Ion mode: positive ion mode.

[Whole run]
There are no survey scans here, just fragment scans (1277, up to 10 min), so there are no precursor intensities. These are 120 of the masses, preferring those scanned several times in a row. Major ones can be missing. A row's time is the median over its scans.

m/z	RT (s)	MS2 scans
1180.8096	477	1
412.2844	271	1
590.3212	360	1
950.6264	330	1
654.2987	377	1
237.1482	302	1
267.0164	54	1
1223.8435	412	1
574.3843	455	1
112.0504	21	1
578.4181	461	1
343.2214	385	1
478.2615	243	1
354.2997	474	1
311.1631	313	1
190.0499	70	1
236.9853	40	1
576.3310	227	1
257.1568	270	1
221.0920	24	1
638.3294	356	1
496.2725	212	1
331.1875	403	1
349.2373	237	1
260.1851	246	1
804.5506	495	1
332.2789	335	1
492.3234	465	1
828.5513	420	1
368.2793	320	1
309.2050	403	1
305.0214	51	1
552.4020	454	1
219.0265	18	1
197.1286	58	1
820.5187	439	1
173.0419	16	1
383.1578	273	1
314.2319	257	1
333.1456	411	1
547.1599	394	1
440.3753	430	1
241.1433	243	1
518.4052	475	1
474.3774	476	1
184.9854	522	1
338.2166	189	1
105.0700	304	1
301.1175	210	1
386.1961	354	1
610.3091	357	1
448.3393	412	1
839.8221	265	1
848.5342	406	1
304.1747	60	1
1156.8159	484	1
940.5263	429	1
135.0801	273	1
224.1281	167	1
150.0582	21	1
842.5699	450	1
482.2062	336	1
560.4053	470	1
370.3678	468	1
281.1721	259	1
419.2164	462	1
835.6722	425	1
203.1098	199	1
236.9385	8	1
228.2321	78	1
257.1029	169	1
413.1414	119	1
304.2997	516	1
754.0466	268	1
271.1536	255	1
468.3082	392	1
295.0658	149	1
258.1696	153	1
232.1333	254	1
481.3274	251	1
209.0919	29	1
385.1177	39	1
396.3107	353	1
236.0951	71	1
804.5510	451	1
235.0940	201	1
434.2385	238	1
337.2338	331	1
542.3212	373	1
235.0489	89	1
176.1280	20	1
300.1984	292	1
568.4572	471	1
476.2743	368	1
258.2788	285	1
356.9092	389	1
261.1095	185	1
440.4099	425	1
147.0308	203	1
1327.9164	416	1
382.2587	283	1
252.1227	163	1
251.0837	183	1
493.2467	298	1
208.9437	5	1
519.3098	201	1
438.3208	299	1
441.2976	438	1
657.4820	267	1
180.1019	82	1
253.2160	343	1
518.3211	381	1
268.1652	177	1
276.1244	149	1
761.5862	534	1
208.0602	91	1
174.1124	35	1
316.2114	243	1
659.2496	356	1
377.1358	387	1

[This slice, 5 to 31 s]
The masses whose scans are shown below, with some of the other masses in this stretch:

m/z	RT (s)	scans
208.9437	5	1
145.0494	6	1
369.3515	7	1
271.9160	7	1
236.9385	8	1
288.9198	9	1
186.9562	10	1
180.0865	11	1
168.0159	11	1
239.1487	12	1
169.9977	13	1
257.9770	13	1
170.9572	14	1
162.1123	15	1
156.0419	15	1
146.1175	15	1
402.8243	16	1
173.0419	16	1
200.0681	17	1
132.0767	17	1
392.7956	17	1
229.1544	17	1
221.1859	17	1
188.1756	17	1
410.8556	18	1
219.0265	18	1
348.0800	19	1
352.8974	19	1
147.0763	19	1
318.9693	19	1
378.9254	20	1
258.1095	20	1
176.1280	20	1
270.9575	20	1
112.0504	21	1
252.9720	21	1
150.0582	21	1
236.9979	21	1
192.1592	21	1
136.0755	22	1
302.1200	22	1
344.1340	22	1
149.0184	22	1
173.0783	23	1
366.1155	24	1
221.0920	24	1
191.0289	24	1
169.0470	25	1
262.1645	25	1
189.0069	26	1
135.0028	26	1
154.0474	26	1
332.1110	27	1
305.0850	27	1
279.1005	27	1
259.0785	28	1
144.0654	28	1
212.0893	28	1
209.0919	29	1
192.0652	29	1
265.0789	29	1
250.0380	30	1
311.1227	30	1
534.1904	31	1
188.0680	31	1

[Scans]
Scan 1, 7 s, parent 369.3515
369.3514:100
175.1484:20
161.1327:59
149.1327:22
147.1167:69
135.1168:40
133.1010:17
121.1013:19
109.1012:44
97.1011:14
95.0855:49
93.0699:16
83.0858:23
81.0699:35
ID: The ion is C27H45+. (p = 1.00). Class: Steroids and steroid derivatives.
Fragment ions: 81.0699: C6H9+; 83.0858: C6H11+; 93.0699: C7H9+; 95.0855: C7H11+; 97.1011: C7H13+; 109.1012: C8H13+; 121.1013: C9H13+; 133.1010: C10H13+; 135.1168: C10H15+; 147.1167: C11H15+; 149.1327: C11H17+; 161.1327: C12H17+; 175.1484: C13H19+; 369.3514: C27H45+ precursor

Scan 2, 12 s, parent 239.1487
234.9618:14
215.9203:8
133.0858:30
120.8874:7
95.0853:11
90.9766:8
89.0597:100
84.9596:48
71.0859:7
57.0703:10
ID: C10H23O6+; most likely C10H22O6 as [M+H]+. No structure assigned. (p = 0.95). Class: Organooxygen compounds.
Fragment ions: 57.0703: C4H9+; 71.0859: C5H11+; 89.0597: C4H9O2+; 95.0853: C7H11+; 133.0858: C6H13O3+

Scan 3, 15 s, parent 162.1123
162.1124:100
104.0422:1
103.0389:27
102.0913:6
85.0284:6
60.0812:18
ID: The ion is C7H16NO3+. (p = 1.00).
Fragment ions: 60.0812: C3H10N+; 85.0284: C4H5O2+; 102.0913: C5H12NO+ (C2H4O2 lost); 103.0389: C4H7O3+ (C3H9N lost); 162.1124: C7H16NO3+ precursor

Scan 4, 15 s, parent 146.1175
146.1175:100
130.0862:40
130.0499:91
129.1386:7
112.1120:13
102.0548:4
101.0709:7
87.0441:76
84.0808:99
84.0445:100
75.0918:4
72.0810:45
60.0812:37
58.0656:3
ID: The ion is C7H16NO2+. (p = 1.00).
Fragment ions: 60.0812: C3H10N+ (C4H6O2 lost); 72.0810: C4H10N+ (C3H6O2 lost); 84.0445: C4H6NO+; 84.0808: C5H10N+ (C2H6O2 lost); 87.0441: C4H7O2+ (C3H9N lost); 102.0548: C4H8NO2+ (C3H8 lost); 130.0862: C6H12NO2+ (CH4 lost); 146.1175: C7H16NO2+ precursor

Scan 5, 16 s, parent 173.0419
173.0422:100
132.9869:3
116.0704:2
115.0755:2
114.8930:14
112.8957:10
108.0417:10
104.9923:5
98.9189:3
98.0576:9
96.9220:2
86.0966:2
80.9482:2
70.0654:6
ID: Unknown.

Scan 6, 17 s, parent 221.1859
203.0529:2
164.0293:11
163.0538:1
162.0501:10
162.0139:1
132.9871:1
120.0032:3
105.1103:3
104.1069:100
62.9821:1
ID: Small ions: 104.1069 C5H14NO+. Formula candidates: C10H25N2O3+, score 0.15.

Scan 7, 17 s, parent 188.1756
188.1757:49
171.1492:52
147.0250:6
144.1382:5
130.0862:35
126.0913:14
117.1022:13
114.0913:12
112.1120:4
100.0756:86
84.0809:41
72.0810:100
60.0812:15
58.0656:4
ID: C9H21N3O, seen as [M+H]+. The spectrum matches N1-Acetylspermidine, CC(=O)NCCCNCCCCN (MSI level 2). Class: Carboximidic acids and derivatives.
Fragment ions: 58.0656: C3H8N+; 72.0810: C4H10N+ (piece *CCCCN); 84.0809: C5H10N+; 100.0756: C5H10NO+ (piece *CCCNC(C)=O); 112.1120: C7H14N+ (C2H8N2O lost); 114.0913: C6H12NO+ (C3H10N2 lost); 117.1022: C5H13N2O+ (piece *NCCCNC(C)=O); 171.1492: C9H19N2O+ (NH3 lost); 188.1757: C9H22N3O+ precursor

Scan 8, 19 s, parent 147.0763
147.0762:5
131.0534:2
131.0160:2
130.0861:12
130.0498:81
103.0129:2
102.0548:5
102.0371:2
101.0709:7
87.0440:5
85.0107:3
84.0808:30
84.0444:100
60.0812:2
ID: [M+H]+ of Glutamine (C5H10N2O3); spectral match. NC(=O)CCC(N)C(=O)O. Class: Carboxylic acids and derivatives.
Fragment ions: 84.0444: C4H6NO+ (CH5NO2 lost); 101.0709: C4H9N2O+ (CH2O2 lost); 102.0548: C4H8NO2+ (CH3NO lost); 130.0498: C5H8NO3+ (NH3 lost); 147.0762: C5H11N2O3+ precursor

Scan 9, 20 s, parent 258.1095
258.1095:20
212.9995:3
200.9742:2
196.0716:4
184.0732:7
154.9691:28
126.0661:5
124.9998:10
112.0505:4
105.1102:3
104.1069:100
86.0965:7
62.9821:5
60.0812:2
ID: The ion is C8H21NO6P+. (p = 1.00). Class: Glycerophospholipids.
Fragment ions: 86.0965: C5H12N+; 104.1069: C5H14NO+; 124.9998: C2H6O4P+; 184.0732: C5H15NO4P+ (C3H6O2 lost); 258.1095: C8H21NO6P+ precursor

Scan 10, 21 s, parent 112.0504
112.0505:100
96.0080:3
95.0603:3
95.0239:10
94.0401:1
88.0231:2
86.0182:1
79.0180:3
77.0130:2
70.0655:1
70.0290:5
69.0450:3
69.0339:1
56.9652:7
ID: C4H6N3O+; most likely C4H5N3O as [M+H]+. No structure assigned. (p = 0.96).
Candidates for C4H5N3O [M+H]+, with the chance of each: 0.10 Isocytosine, Nc1nc(=O)cc[nH]1; 0.09 Cytosine, N=c1ccnc(O)[nH]1; 0.81 none of these
Fragment ions: 69.0450: C3H5N2+ (HNCO lost); 70.0290: C3H4NO+ (CH2N2 lost); 77.0130: C4HN2+ (H2O + NH3 lost); 94.0401: C4H4N3+ (H2O lost); 95.0239: C4H3N2O+ (NH3 lost); 112.0505: C4H6N3O+ precursor

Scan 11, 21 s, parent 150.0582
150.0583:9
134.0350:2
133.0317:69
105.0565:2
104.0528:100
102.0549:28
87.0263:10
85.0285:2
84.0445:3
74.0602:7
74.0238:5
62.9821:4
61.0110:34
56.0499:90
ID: [M+H]+ of Methionine (C5H11NO2S); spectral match. C(CC(N)C(=O)O)SC. Compound class: Organic acids and derivatives > Carboxylic acids and derivatives.
Fragment ions: 56.0499: C3H6N+ (C2H6O2S lost); 61.0110: C2H5S+ (C3H7NO2 lost); 74.0238: C2H4NO2+ (C3H8S lost); 74.0602: C3H8NO+ (C2H4OS lost); 84.0445: C4H6NO+; 85.0285: C4H5O2+; 87.0263: C4H7S+ (CH5NO2 lost); 102.0549: C4H8NO2+ (CH4S lost); 104.0528: C4H10NS+ (CH2O2 lost); 133.0317: C5H9O2S+ (NH3 lost); 150.0583: C5H12NO2S+ precursor

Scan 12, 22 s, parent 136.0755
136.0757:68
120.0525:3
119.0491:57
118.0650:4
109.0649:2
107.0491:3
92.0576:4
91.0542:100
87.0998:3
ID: The ion is C8H10NO+. (p = 1.00).
Fragment ions: 91.0542: C7H7+ (CH3NO lost); 118.0650: C8H8N+ (H2O lost); 119.0491: C8H7O+ (NH3 lost); 136.0757: C8H10NO+ precursor

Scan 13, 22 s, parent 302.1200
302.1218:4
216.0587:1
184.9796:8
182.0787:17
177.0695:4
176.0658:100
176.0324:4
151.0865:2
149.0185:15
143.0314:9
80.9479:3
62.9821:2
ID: Tentative composition C11H21NNaO7+.

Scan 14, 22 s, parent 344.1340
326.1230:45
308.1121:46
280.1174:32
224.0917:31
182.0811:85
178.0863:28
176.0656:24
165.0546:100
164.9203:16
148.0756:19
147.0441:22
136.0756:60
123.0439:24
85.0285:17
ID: C15H22NO8+; most likely C15H21NO8 as [M+H]+. No structure assigned. (p = 0.98). Class: Carboxylic acids and derivatives.
Candidates for C15H21NO8 [M+H]+, with the chance of each: 0.30 O=C(O)C(Cc1ccc(O)cc1)NC1OC(CO)C(O)C(O)C1O; 0.05 O=CC(NC(Cc1ccc(O)cc1)C(=O)O)C(O)C(O)C(O)CO (in silico); 0.05 N-(1-deoxy-fructopyranos-1-yl)-tyrosine betaine, O=C(O)C(Cc1ccc(O)cc1)NCC1(O)OCC(O)C(O)C1O; 0.03 O=C(O)C(Cc1ccc(O)cc1)NC1(CO)OC(CO)C(O)C1O; 0.57 none of these
Fragment ions: 85.0285: C4H5O2+; 123.0439: C7H7O2+; 136.0756: C8H10NO+; 147.0441: C9H7O2+; 148.0756: C9H10NO+; 165.0546: C9H9O3+; 178.0863: C10H12NO2+; 182.0811: C9H12NO3+; 224.0917: C11H14NO4+; 280.1174: C14H18NO5+ (CH2O2 + H2O lost); 308.1121: C15H18NO6+ (2 H2O lost); 326.1230: C15H20NO7+ (H2O lost)

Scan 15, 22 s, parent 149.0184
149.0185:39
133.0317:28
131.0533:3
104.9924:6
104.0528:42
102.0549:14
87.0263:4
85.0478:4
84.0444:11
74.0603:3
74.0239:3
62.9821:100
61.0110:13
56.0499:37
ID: Unassigned.

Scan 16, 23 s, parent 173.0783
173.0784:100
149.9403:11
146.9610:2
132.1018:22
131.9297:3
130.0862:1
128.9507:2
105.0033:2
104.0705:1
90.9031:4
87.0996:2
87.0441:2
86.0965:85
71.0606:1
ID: Reads as inorganic or metal-containing ion. This scan alone may not settle the call. (p = 0.78)

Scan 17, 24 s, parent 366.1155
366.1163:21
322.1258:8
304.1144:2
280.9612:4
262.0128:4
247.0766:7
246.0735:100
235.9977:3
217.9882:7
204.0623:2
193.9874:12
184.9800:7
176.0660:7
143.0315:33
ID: Comes out with scan 14, and together they fit one molecule, C15H21NO8, as [M+H]+ there and [M+Na]+ here. The ion is then C15H21NNaO8+.
Fragment ions: 143.0315: C4H8NaO4+; 246.0735: C11H13NNaO4+; 322.1258: C14H21NNaO6+ (CO2 lost); 366.1163: C15H21NNaO8+ precursor

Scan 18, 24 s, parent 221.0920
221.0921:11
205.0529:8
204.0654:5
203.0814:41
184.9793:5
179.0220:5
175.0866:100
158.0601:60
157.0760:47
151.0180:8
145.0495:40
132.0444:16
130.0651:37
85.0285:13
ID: C11H13N2O3+; most likely C11H12N2O3 as [M+H]+. No structure assigned. (p = 0.98).
Candidates for C11H12N2O3 [M+H]+, with the chance of each: 0.33 Oxindolylalanine, NC(CC1C(=O)Nc2ccccc21)C(=O)O; 0.12 O=C(O)C1CC2(O)c3ccccc3NC2N1; 0.05 O=CC1CC2(O)c3ccccc3NC2(O)N1; 0.50 none of these
Fragment ions: 85.0285: C4H5O2+; 130.0651: C9H8N+ (C2H5NO3 lost); 132.0444: C8H6NO+ (C3H7NO2 lost); 157.0760: C10H9N2+ (CH2O2 + H2O lost); 158.0601: C10H8NO+ (CH5NO2 lost); 175.0866: C10H11N2O+ (CH2O2 lost); 203.0814: C11H11N2O2+ (H2O lost); 204.0654: C11H10NO3+ (NH3 lost); 221.0921: C11H13N2O3+ precursor

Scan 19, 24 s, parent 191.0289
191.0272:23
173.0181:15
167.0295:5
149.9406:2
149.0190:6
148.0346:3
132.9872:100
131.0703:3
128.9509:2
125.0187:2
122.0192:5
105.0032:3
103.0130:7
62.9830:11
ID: Reads as inorganic or metal-containing ion. (p = 0.80)

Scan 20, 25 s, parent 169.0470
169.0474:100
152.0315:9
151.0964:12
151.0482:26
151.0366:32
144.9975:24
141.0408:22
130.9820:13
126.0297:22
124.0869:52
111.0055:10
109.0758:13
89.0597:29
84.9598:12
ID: Tentative composition C6H10NaO4+.

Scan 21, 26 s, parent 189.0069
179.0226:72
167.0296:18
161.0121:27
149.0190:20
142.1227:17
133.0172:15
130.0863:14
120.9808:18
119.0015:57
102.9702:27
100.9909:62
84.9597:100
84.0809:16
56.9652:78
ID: Reads as calcium adduct ion (CaC5H9O5+). (p = 0.54)

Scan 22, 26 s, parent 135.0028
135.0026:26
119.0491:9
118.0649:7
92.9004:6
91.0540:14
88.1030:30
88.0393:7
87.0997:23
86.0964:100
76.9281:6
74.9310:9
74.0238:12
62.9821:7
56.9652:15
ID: Unassigned.

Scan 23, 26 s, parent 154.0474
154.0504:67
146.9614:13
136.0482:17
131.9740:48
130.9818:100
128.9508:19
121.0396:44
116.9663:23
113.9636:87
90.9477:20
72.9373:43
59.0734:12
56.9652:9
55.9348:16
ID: Unassigned.

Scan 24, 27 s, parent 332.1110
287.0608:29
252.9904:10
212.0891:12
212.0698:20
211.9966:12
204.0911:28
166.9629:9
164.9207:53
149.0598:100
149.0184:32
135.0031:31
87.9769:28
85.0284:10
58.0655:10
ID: Small ions: 85.0284 C4H5O2+, 58.0655 C3H8N+.

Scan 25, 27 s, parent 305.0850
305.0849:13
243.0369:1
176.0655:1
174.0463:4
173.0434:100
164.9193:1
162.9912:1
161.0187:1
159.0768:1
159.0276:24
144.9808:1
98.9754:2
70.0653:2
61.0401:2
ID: C11H14N4NaO5+; most likely C11H14N4O5 as [M+Na]+. No structure assigned. (p = 0.88).
Candidates for C11H14N4O5 [M+Na]+, with the chance of each: 0.08 1-Methylinosine, Cn1cnc2c(ncn2C2OC(CO)C(O)C2O)c1=O; 0.03 6-O-methylinosine, COc1ncnc2c1ncn2C1OC(CO)C(O)C1O; 0.89 none of these
Fragment ions: 159.0276: C5H4N4NaO+; 173.0434: C6H6N4NaO+; 305.0849: C11H14N4NaO5+ precursor

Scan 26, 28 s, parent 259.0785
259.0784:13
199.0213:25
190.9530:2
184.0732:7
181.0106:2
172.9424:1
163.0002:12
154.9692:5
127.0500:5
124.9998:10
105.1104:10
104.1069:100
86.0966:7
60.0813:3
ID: Small ions: 127.0500 C5H7N2O2+.

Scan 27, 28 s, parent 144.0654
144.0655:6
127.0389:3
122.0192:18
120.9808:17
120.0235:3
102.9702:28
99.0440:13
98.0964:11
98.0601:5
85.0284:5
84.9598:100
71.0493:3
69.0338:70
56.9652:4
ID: The ion is C6H10NO3+. Much of the strong signal is not assigned to this ion.

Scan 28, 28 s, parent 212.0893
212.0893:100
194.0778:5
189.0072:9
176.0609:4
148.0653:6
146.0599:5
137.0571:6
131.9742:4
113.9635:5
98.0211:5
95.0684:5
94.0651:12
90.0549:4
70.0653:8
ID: The ion is C8H15NNaO4+. Another ion of the same compound would help confirm this.

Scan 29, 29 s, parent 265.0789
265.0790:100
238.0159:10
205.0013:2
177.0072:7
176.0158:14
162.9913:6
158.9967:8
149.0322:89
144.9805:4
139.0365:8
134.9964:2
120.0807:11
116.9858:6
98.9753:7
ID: Likely Thymidine, Cc1cn(C2CC(O)C(CO)O2)c(=O)[nH]c1=O (C10H14N2O5, [M+Na]+). (p = 0.81). Class: Pyrimidine nucleosides.
Candidates for C10H14N2O5 [M+Na]+, with the chance of each: 0.81 Thymidine, Cc1cn(C2CC(O)C(CO)O2)c(=O)[nH]c1=O; 0.19 none of these
Fragment ions: 120.0807: C8H10N+; 139.0365: C5H8NaO3+; 149.0322: C5H6N2NaO2+; 265.0790: C10H14N2NaO5+ precursor

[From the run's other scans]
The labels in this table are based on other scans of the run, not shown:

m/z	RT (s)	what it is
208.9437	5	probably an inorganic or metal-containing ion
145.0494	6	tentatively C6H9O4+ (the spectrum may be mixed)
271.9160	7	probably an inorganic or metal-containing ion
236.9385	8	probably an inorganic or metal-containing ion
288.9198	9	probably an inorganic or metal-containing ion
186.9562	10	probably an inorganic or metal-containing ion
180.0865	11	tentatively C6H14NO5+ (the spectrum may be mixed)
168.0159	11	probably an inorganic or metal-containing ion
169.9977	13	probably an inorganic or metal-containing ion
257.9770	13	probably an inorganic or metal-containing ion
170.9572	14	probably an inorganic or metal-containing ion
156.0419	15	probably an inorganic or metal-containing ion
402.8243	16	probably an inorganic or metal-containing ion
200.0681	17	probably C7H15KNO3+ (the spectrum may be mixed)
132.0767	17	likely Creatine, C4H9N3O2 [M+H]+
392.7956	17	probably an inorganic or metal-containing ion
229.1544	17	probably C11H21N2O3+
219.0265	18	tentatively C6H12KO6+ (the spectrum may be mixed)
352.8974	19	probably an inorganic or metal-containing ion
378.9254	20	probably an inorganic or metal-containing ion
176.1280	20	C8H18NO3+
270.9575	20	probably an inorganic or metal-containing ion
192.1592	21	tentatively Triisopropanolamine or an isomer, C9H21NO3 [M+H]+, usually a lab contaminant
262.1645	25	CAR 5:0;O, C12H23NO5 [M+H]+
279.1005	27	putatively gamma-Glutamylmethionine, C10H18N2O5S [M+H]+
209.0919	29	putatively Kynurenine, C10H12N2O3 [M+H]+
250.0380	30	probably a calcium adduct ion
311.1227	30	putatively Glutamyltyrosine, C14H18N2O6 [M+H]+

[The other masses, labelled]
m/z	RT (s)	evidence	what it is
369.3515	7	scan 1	C27H45+
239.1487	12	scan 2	probably C10H22O6 [M+H]+
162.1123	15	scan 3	C7H16NO3+
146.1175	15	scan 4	C7H16NO2+
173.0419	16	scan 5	unassigned
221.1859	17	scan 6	unassigned
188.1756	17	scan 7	putatively N1-Acetylspermidine, C9H21N3O [M+H]+
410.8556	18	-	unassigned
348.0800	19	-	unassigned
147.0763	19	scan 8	putatively Glutamine, C5H10N2O3 [M+H]+
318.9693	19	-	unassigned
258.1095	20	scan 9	C8H21NO6P+
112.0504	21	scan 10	probably C4H5N3O [M+H]+
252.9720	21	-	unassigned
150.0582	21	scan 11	putatively Methionine, C5H11NO2S [M+H]+
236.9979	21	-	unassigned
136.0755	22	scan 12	C8H10NO+
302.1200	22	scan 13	tentatively C11H21NNaO7+
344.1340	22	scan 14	probably C15H21NO8 [M+H]+
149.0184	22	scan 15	unassigned
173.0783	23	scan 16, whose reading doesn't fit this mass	unassigned
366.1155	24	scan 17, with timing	probably [M+Na]+ of the molecule that gives 344.1340 (C15H21NO8)
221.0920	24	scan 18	probably C11H12N2O3 [M+H]+
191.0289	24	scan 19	probably an inorganic or metal-containing ion
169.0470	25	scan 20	tentatively C6H10NaO4+
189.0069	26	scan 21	probably a calcium adduct ion
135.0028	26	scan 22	unassigned
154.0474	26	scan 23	unassigned
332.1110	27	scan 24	unassigned
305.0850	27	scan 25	probably C11H14N4O5 [M+Na]+
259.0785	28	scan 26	unassigned
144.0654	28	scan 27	probably C6H10NO3+ (the spectrum may be mixed)
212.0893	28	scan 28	probably C8H15NNaO4+
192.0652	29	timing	probably [M+H-NH3]+ of the molecule that gives 209.0919 (putatively Kynurenine)
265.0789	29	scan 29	likely Thymidine, C10H14N2O5 [M+Na]+
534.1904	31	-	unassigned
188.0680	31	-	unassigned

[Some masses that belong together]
- At 22 s, 2 masses probably come from one molecule, C15H21NO8: 344.1340 [M+H]+ and 366.1155 [M+Na]+.
- At 29 s, 2 masses probably come from one molecule, putatively Kynurenine (C10H12N2O3): 209.0919 [M+H]+ and 192.0652 [M+H-NH3]+.